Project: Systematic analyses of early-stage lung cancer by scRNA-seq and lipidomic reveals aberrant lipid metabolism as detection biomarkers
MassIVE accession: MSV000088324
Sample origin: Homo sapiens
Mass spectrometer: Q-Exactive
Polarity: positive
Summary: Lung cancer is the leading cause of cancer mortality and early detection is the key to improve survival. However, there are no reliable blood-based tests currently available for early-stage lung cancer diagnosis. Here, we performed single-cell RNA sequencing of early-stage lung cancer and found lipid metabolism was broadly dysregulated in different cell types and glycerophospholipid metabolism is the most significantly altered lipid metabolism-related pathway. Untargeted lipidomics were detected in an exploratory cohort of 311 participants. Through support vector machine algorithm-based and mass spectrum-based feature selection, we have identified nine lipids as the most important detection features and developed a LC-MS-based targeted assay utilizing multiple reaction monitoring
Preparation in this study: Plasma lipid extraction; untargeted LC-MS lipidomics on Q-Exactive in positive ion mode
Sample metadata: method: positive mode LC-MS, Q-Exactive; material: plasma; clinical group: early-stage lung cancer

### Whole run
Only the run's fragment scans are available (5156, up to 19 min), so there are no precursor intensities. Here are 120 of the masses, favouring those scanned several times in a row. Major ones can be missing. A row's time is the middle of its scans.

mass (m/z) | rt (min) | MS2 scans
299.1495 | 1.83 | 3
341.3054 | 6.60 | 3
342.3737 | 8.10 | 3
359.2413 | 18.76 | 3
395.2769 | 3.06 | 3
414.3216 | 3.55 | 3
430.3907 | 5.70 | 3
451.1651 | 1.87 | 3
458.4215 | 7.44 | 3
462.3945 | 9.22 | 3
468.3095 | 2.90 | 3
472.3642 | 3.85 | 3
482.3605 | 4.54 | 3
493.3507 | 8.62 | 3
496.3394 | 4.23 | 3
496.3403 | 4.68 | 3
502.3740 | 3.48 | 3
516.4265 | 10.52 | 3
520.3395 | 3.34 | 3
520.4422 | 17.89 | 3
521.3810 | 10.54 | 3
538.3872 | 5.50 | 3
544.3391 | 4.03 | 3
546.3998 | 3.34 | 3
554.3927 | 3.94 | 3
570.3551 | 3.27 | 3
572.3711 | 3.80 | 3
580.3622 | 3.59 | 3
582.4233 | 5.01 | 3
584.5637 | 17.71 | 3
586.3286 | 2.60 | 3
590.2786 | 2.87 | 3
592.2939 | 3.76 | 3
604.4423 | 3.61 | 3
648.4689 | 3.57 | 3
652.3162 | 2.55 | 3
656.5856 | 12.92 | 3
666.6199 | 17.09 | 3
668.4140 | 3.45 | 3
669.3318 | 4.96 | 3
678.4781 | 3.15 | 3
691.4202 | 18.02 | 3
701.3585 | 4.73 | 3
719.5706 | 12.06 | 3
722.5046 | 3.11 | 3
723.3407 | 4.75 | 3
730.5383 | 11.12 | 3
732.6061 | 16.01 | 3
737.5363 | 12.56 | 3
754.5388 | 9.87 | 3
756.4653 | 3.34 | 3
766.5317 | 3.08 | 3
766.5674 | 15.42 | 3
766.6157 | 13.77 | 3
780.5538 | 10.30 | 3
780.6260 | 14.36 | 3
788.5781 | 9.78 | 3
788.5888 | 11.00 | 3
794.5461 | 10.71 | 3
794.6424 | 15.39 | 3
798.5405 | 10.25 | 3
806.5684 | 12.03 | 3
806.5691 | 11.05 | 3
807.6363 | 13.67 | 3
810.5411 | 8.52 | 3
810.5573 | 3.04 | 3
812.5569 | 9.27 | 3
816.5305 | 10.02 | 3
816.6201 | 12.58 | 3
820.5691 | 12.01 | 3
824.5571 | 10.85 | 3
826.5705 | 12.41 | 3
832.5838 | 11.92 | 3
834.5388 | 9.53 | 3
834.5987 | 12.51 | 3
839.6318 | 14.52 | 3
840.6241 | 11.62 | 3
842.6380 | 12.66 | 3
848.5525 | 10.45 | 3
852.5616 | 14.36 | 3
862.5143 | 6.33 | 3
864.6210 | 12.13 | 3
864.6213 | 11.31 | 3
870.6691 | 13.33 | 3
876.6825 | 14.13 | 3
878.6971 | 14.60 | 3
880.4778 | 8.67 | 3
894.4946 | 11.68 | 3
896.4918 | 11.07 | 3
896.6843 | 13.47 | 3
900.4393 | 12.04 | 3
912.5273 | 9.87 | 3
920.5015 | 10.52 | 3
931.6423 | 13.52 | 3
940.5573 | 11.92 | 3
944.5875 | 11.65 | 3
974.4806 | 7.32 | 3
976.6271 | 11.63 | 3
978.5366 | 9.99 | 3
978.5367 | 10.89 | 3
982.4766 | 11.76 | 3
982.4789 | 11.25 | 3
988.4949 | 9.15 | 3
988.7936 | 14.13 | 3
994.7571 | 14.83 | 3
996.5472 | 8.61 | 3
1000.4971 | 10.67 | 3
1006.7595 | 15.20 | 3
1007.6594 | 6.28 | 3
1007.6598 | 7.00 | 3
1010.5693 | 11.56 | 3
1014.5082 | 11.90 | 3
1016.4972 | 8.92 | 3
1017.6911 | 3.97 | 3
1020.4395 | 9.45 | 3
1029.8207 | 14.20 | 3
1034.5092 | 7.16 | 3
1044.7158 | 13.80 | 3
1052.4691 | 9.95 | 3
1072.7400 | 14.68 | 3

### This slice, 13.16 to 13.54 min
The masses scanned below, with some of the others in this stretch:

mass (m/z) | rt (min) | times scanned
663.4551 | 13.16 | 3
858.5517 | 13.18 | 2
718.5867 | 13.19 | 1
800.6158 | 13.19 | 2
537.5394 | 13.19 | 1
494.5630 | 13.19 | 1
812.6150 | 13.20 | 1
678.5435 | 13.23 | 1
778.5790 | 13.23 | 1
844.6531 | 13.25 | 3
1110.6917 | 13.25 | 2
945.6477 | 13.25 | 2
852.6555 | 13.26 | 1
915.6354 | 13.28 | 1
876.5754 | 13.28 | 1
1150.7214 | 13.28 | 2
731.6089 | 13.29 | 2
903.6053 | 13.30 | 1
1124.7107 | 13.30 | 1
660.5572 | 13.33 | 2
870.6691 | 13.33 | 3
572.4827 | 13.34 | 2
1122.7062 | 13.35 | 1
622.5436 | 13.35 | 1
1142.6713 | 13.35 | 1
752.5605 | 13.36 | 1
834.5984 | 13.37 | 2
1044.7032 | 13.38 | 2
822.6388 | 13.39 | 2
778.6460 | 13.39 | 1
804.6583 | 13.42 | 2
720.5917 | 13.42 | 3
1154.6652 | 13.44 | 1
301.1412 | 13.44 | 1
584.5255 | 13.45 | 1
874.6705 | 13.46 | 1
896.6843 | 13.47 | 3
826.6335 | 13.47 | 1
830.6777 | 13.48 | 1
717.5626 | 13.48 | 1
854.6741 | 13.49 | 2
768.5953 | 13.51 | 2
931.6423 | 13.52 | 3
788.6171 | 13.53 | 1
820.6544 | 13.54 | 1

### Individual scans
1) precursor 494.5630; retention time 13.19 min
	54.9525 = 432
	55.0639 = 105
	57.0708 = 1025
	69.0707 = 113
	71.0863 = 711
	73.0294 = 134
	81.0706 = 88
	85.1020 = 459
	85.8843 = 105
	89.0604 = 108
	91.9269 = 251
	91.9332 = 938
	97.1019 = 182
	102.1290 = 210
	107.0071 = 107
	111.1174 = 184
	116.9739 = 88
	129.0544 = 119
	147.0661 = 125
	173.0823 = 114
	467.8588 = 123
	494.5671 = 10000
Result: Small ions: 111.1174 C8H15+, 102.1290 C6H16N+, 97.1019 C7H13+, 89.0604 C4H9O2+, 85.1020 C6H13+, 81.0706 C6H9+, 73.0294 C3H5O2+, 71.0863 C5H11+, 69.0707 C5H9+, 57.0708 C4H9+. Formula: undetermined. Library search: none.

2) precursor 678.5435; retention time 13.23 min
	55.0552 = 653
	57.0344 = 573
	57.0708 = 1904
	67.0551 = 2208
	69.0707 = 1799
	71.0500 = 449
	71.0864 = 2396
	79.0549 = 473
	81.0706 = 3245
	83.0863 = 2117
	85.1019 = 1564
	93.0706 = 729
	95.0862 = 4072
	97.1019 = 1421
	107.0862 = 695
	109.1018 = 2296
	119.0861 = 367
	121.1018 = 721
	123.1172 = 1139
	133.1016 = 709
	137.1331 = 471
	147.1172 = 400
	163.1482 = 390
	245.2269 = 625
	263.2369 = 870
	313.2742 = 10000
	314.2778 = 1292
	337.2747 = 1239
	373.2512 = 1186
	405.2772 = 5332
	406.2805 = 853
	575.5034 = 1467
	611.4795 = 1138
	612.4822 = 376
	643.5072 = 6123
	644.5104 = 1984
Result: Neutral losses: H2O + NH3 to 643.5072. Small ions: 133.1016 C10H13+, 123.1172 C9H15+, 121.1018 C9H13+, 109.1018 C8H13+, 107.0862 C8H11+, 97.1019 C7H13+, 95.0862 C7H11+, 93.0706 C7H9+, 85.1019 C6H13+, 83.0863 C6H11+, 81.0706 C6H9+, 71.0864 C5H11+, 69.0707 C5H9+, 67.0551 C5H7+, 57.0708 C4H9+, 57.0344 C3H5O+, 55.0552 C4H7+. Formula: undetermined. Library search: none.

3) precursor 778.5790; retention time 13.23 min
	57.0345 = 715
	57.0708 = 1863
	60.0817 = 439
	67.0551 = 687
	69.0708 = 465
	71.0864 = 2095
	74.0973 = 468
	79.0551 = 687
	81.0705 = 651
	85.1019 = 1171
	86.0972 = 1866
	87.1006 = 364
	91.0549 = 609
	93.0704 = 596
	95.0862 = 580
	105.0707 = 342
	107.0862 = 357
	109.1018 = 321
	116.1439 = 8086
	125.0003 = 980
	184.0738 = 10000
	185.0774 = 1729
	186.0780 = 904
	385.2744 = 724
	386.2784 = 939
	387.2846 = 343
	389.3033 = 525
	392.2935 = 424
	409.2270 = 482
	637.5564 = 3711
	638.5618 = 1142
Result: Best ion formula, uncertain: C45H81NO7P+. This scan alone may not settle the call.
Fragment ions:
57.0345 C3H5O+
57.0708 C4H9+
60.0817 C3H10N+
67.0551 C5H7+
69.0708 C5H9+
71.0864 C5H11+
74.0973 C4H12N+
79.0551 C6H7+
81.0705 C6H9+
85.1019 C6H13+
86.0972 C5H12N+
91.0549 C7H7+
93.0704 C7H9+
95.0862 C7H11+
116.1439 C7H18N+
125.0003 C2H6O4P+
392.2935 C20H43NO4P+

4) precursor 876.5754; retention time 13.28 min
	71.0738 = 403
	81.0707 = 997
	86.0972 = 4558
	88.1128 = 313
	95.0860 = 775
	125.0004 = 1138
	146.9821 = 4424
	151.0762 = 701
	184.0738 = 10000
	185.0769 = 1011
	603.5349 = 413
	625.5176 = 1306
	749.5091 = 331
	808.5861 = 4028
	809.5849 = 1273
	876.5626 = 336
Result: Small ions: 95.0860 C7H11+, 86.0972 C5H12N+, 81.0707 C6H9+. Formula: undetermined. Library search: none.

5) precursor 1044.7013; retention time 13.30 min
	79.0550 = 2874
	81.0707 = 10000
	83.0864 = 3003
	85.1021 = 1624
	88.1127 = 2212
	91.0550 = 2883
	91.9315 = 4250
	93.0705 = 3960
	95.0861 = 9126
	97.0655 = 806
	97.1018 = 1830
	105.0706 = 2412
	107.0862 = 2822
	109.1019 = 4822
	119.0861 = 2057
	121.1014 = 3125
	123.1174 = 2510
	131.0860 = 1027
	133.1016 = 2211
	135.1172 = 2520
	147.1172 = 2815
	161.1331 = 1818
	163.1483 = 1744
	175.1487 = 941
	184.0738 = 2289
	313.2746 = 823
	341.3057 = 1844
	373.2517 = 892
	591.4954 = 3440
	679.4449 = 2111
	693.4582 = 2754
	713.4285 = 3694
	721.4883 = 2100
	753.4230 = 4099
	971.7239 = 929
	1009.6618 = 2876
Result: Small ions: 161.1331 C12H17+, 147.1172 C11H15+, 135.1172 C10H15+, 133.1016 C10H13+, 131.0860 C10H11+, 123.1174 C9H15+, 121.1014 C9H13+, 119.0861 C9H11+, 109.1019 C8H13+, 107.0862 C8H11+, 105.0706 C8H9+, 97.1018 C7H13+, 95.0861 C7H11+, 93.0705 C7H9+, 91.0550 C7H7+, 88.1127 C5H14N+, 85.1021 C6H13+, 83.0864 C6H11+, 81.0707 C6H9+, 79.0550 C6H7+. Possible markers: 91.0550 (benzyl or tropylium). Formula: undetermined. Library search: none.

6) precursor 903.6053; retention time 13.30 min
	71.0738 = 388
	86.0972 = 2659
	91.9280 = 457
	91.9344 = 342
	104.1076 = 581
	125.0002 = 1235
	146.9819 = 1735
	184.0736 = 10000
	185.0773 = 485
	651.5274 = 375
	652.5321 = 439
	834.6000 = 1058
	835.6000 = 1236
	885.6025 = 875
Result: Small ions: 104.1076 C5H14NO+, 86.0972 C5H12N+. Formula: undetermined. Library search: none.

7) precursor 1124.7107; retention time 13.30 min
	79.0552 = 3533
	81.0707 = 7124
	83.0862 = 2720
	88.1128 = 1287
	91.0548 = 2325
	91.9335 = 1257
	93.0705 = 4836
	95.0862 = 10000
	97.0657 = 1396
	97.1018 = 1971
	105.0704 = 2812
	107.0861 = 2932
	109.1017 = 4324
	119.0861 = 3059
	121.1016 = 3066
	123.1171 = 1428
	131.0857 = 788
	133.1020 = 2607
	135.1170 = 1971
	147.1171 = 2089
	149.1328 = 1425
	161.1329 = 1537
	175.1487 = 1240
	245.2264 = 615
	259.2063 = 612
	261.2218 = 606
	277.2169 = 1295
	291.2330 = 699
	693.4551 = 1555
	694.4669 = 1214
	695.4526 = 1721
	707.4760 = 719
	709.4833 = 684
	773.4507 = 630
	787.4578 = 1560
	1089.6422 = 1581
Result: Small ions: 161.1329 C12H17+, 149.1328 C11H17+, 147.1171 C11H15+, 133.1020 C10H13+, 123.1171 C9H15+, 121.1016 C9H13+, 119.0861 C9H11+, 109.1017 C8H13+, 107.0861 C8H11+, 105.0704 C8H9+, 97.1018 C7H13+, 95.0862 C7H11+, 93.0705 C7H9+, 91.0548 C7H7+, 88.1128 C5H14N+, 83.0862 C6H11+, 81.0707 C6H9+, 79.0552 C6H7+. Possible markers: 91.0548 (benzyl or tropylium). Formula: undetermined. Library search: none.

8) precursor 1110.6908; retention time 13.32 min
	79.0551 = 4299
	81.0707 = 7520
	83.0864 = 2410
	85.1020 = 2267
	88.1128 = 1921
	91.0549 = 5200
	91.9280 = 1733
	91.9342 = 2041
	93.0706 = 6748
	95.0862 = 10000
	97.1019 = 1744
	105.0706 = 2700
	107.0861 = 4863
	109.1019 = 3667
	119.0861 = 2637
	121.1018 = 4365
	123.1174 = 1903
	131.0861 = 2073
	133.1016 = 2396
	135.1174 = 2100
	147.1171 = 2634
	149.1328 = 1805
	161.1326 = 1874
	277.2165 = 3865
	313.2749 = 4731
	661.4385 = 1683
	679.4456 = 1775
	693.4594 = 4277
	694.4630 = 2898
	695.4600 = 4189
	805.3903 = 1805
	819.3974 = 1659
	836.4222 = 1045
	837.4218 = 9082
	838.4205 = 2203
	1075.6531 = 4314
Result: Small ions: 149.1328 C11H17+, 135.1174 C10H15+, 133.1016 C10H13+, 131.0861 C10H11+, 123.1174 C9H15+, 121.1018 C9H13+, 119.0861 C9H11+, 109.1019 C8H13+, 107.0861 C8H11+, 105.0706 C8H9+, 97.1019 C7H13+, 95.0862 C7H11+, 93.0706 C7H9+, 91.0549 C7H7+, 88.1128 C5H14N+, 85.1020 C6H13+, 83.0864 C6H11+, 81.0707 C6H9+, 79.0551 C6H7+. Possible markers: 91.0549 (benzyl or tropylium). Formula: undetermined. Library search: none.

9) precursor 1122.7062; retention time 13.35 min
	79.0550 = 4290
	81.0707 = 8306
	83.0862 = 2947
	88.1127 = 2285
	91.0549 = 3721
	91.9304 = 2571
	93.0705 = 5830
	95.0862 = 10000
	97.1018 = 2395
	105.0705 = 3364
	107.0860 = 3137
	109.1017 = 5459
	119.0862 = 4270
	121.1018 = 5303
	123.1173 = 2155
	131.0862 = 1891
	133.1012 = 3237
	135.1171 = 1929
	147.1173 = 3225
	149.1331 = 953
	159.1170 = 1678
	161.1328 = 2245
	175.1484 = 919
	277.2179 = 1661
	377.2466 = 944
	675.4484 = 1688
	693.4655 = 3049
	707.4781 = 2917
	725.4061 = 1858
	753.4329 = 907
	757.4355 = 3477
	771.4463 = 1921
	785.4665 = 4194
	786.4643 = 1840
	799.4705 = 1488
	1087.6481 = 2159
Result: Small ions: 149.1331 C11H17+, 147.1173 C11H15+, 135.1171 C10H15+, 131.0862 C10H11+, 123.1173 C9H15+, 121.1018 C9H13+, 119.0862 C9H11+, 109.1017 C8H13+, 107.0860 C8H11+, 105.0705 C8H9+, 97.1018 C7H13+, 95.0862 C7H11+, 93.0705 C7H9+, 91.0549 C7H7+, 88.1127 C5H14N+, 83.0862 C6H11+, 81.0707 C6H9+, 79.0550 C6H7+. Possible markers: 91.0549 (benzyl or tropylium). Formula: undetermined. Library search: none.

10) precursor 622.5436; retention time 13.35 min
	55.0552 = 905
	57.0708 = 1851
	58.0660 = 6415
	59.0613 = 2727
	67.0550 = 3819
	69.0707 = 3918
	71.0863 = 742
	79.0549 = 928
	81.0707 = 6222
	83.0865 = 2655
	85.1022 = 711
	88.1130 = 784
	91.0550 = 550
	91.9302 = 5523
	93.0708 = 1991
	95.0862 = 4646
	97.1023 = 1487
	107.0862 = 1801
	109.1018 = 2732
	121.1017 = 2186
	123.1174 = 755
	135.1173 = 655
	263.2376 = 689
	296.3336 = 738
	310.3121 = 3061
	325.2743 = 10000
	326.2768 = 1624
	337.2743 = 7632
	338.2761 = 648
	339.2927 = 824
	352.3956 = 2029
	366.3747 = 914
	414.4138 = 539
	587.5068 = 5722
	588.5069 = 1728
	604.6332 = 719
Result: Ion formula C38H72NO5+; adduct and structure open. Class: Glycerolipids.
Fragment ions:
55.0552 C4H7+
57.0708 C4H9+
67.0550 C5H7+
69.0707 C5H9+
71.0863 C5H11+
79.0549 C6H7+
81.0707 C6H9+
83.0865 C6H11+
85.1022 C6H13+
91.0550 C7H7+
93.0708 C7H9+
95.0862 C7H11+
97.1023 C7H13+
107.0862 C8H11+
109.1018 C8H13+
121.1017 C9H13+
123.1174 C9H15+
135.1173 C10H15+
263.2376 C18H31O+
296.3336 C20H42N+
310.3121 C20H40NO+
325.2743 C20H37O3+
337.2743 C21H37O3+
339.2927 C21H39O3+
352.3956 C24H50N+
366.3747 C24H48NO+
414.4138 C29H52N+
587.5068 C38H67O4+ loss of H2O + NH3

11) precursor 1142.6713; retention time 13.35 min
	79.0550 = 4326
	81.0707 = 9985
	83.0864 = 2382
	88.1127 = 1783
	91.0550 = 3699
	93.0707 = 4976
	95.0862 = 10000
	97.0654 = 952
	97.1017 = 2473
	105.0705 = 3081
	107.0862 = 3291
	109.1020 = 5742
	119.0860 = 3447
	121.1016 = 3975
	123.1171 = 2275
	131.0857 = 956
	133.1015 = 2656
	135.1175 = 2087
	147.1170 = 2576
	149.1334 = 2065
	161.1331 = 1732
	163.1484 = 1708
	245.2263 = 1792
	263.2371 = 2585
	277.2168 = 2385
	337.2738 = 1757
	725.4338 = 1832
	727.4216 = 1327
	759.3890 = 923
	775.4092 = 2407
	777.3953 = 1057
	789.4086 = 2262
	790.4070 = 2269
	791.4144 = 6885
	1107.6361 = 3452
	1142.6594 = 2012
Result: Neutral losses: H2O + NH3 to 1107.6361. Small ions: 161.1331 C12H17+, 149.1334 C11H17+, 135.1175 C10H15+, 133.1015 C10H13+, 131.0857 C10H11+, 123.1171 C9H15+, 121.1016 C9H13+, 119.0860 C9H11+, 109.1020 C8H13+, 107.0862 C8H11+, 105.0705 C8H9+, 97.1017 C7H13+, 95.0862 C7H11+, 93.0707 C7H9+, 91.0550 C7H7+, 88.1127 C5H14N+, 83.0864 C6H11+, 81.0707 C6H9+, 79.0550 C6H7+. Possible markers: 91.0550 (benzyl or tropylium). Formula: undetermined. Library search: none.

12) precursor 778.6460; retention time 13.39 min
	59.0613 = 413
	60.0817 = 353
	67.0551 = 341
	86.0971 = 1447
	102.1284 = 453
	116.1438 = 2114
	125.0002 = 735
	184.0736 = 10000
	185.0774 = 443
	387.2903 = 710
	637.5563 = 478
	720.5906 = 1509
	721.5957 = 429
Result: Small ions: 116.1438 C7H18N+, 86.0971 C5H12N+. Formula: undetermined. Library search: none.

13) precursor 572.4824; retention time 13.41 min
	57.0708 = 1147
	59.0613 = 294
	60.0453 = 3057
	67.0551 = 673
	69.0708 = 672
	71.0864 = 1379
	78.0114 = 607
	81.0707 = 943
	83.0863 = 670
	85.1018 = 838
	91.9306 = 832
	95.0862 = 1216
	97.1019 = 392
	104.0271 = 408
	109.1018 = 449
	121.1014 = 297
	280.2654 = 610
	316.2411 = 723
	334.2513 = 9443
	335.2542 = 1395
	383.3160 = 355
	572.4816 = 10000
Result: Small ions: 95.0862 C7H11+, 85.1018 C6H13+, 83.0863 C6H11+, 81.0707 C6H9+, 71.0864 C5H11+, 69.0708 C5H9+, 67.0551 C5H7+, 60.0453 C2H6NO+, 57.0708 C4H9+. Formula: undetermined. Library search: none.

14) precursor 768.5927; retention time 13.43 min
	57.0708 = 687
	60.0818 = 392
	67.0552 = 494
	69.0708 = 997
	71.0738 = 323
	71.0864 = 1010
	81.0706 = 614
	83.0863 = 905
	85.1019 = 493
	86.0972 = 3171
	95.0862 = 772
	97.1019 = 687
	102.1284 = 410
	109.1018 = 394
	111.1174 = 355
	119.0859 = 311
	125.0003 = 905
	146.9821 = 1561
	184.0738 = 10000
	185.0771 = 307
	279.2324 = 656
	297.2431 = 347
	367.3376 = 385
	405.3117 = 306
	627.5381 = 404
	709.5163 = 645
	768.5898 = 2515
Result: Best ion formula, uncertain: C44H83NO7P+. Class: Glycerophospholipids.
Fragment ions:
57.0708 C4H9+
67.0552 C5H7+
69.0708 C5H9+
71.0864 C5H11+
81.0706 C6H9+
83.0863 C6H11+
85.1019 C6H13+
86.0972 C5H12N+
95.0862 C7H11+
97.1019 C7H13+
102.1284 C6H16N+
125.0003 C2H6O4P+
279.2324 C18H31O2+
627.5381 C41H71O4+
709.5163 C41H74O7P+ loss of C3H9N
768.5898 C44H83NO7P+ (precursor)

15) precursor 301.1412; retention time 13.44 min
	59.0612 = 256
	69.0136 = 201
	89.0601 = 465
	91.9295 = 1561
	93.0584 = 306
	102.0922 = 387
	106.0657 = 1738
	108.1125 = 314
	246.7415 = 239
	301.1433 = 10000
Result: Small ions: 106.0657 C7H8N+, 89.0601 C4H9O2+, 59.0612 C2H7N2+. Possible markers: 89.0601 (polyethylene glycol unit). Formula: undetermined. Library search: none.

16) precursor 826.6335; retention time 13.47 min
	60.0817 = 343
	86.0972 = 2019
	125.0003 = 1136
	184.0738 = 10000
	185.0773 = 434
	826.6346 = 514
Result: Best ion formula, uncertain: C47H89NO8P+. Class: Glycerophospholipids.
Fragment ions:
86.0972 C5H12N+
125.0003 C2H6O4P+
826.6346 C47H89NO8P+ (precursor)

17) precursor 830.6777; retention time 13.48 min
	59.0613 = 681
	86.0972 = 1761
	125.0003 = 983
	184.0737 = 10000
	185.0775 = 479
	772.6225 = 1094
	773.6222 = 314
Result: Small ions: 86.0972 C5H12N+, 59.0613 C2H7N2+. Formula: undetermined. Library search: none.

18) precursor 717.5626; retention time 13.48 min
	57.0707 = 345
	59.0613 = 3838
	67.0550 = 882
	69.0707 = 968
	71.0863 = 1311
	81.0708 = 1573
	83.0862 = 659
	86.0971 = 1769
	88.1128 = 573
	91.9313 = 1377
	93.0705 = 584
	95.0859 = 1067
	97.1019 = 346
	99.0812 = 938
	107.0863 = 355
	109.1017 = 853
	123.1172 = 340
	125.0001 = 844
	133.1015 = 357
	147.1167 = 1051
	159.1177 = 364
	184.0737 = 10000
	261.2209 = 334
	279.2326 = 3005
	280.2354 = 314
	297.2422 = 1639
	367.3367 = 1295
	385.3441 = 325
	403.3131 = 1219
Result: Small ions: 109.1017 C8H13+, 95.0859 C7H11+, 93.0705 C7H9+, 88.1128 C5H14N+, 86.0971 C5H12N+, 83.0862 C6H11+, 81.0708 C6H9+, 71.0863 C5H11+, 69.0707 C5H9+, 67.0550 C5H7+, 59.0613 C2H7N2+. Formula: undetermined. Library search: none.

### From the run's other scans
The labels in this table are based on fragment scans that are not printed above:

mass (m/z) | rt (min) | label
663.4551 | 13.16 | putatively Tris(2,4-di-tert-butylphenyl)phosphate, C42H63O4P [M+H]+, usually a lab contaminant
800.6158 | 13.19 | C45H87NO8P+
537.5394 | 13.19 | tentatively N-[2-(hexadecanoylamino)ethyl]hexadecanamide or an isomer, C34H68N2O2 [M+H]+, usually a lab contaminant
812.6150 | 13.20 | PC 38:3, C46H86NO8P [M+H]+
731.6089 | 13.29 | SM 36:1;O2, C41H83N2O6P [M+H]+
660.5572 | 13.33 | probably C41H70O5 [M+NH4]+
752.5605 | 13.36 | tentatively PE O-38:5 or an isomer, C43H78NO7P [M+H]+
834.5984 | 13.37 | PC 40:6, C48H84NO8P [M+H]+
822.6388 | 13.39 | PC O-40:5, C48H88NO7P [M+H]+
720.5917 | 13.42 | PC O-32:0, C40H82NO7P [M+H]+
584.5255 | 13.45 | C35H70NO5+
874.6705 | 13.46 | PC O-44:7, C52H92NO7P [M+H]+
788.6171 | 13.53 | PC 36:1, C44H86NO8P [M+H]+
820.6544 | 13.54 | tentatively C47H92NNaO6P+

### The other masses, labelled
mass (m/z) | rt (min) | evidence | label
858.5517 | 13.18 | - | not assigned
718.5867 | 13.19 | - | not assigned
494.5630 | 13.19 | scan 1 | not assigned
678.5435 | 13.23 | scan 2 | not assigned
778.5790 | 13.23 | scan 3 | tentatively C45H81NO7P+
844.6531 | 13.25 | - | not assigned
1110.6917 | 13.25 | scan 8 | not assigned
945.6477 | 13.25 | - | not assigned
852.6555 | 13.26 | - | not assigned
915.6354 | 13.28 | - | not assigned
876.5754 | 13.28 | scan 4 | not assigned
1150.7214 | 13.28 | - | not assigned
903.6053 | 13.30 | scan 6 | not assigned
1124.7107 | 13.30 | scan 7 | not assigned
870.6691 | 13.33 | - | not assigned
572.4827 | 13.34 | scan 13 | not assigned
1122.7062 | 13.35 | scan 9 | not assigned
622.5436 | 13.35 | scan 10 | C38H72NO5+
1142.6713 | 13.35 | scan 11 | not assigned
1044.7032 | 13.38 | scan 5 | not assigned
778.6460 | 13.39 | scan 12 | not assigned
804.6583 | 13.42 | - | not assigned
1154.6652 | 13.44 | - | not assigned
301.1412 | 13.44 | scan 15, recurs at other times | not assigned (perhaps background, or a peak's tail)
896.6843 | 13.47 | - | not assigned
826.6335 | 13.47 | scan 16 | tentatively C47H89NO8P+
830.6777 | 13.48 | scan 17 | not assigned
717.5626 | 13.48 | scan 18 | not assigned
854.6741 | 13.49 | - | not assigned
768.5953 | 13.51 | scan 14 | tentatively C44H83NO7P+
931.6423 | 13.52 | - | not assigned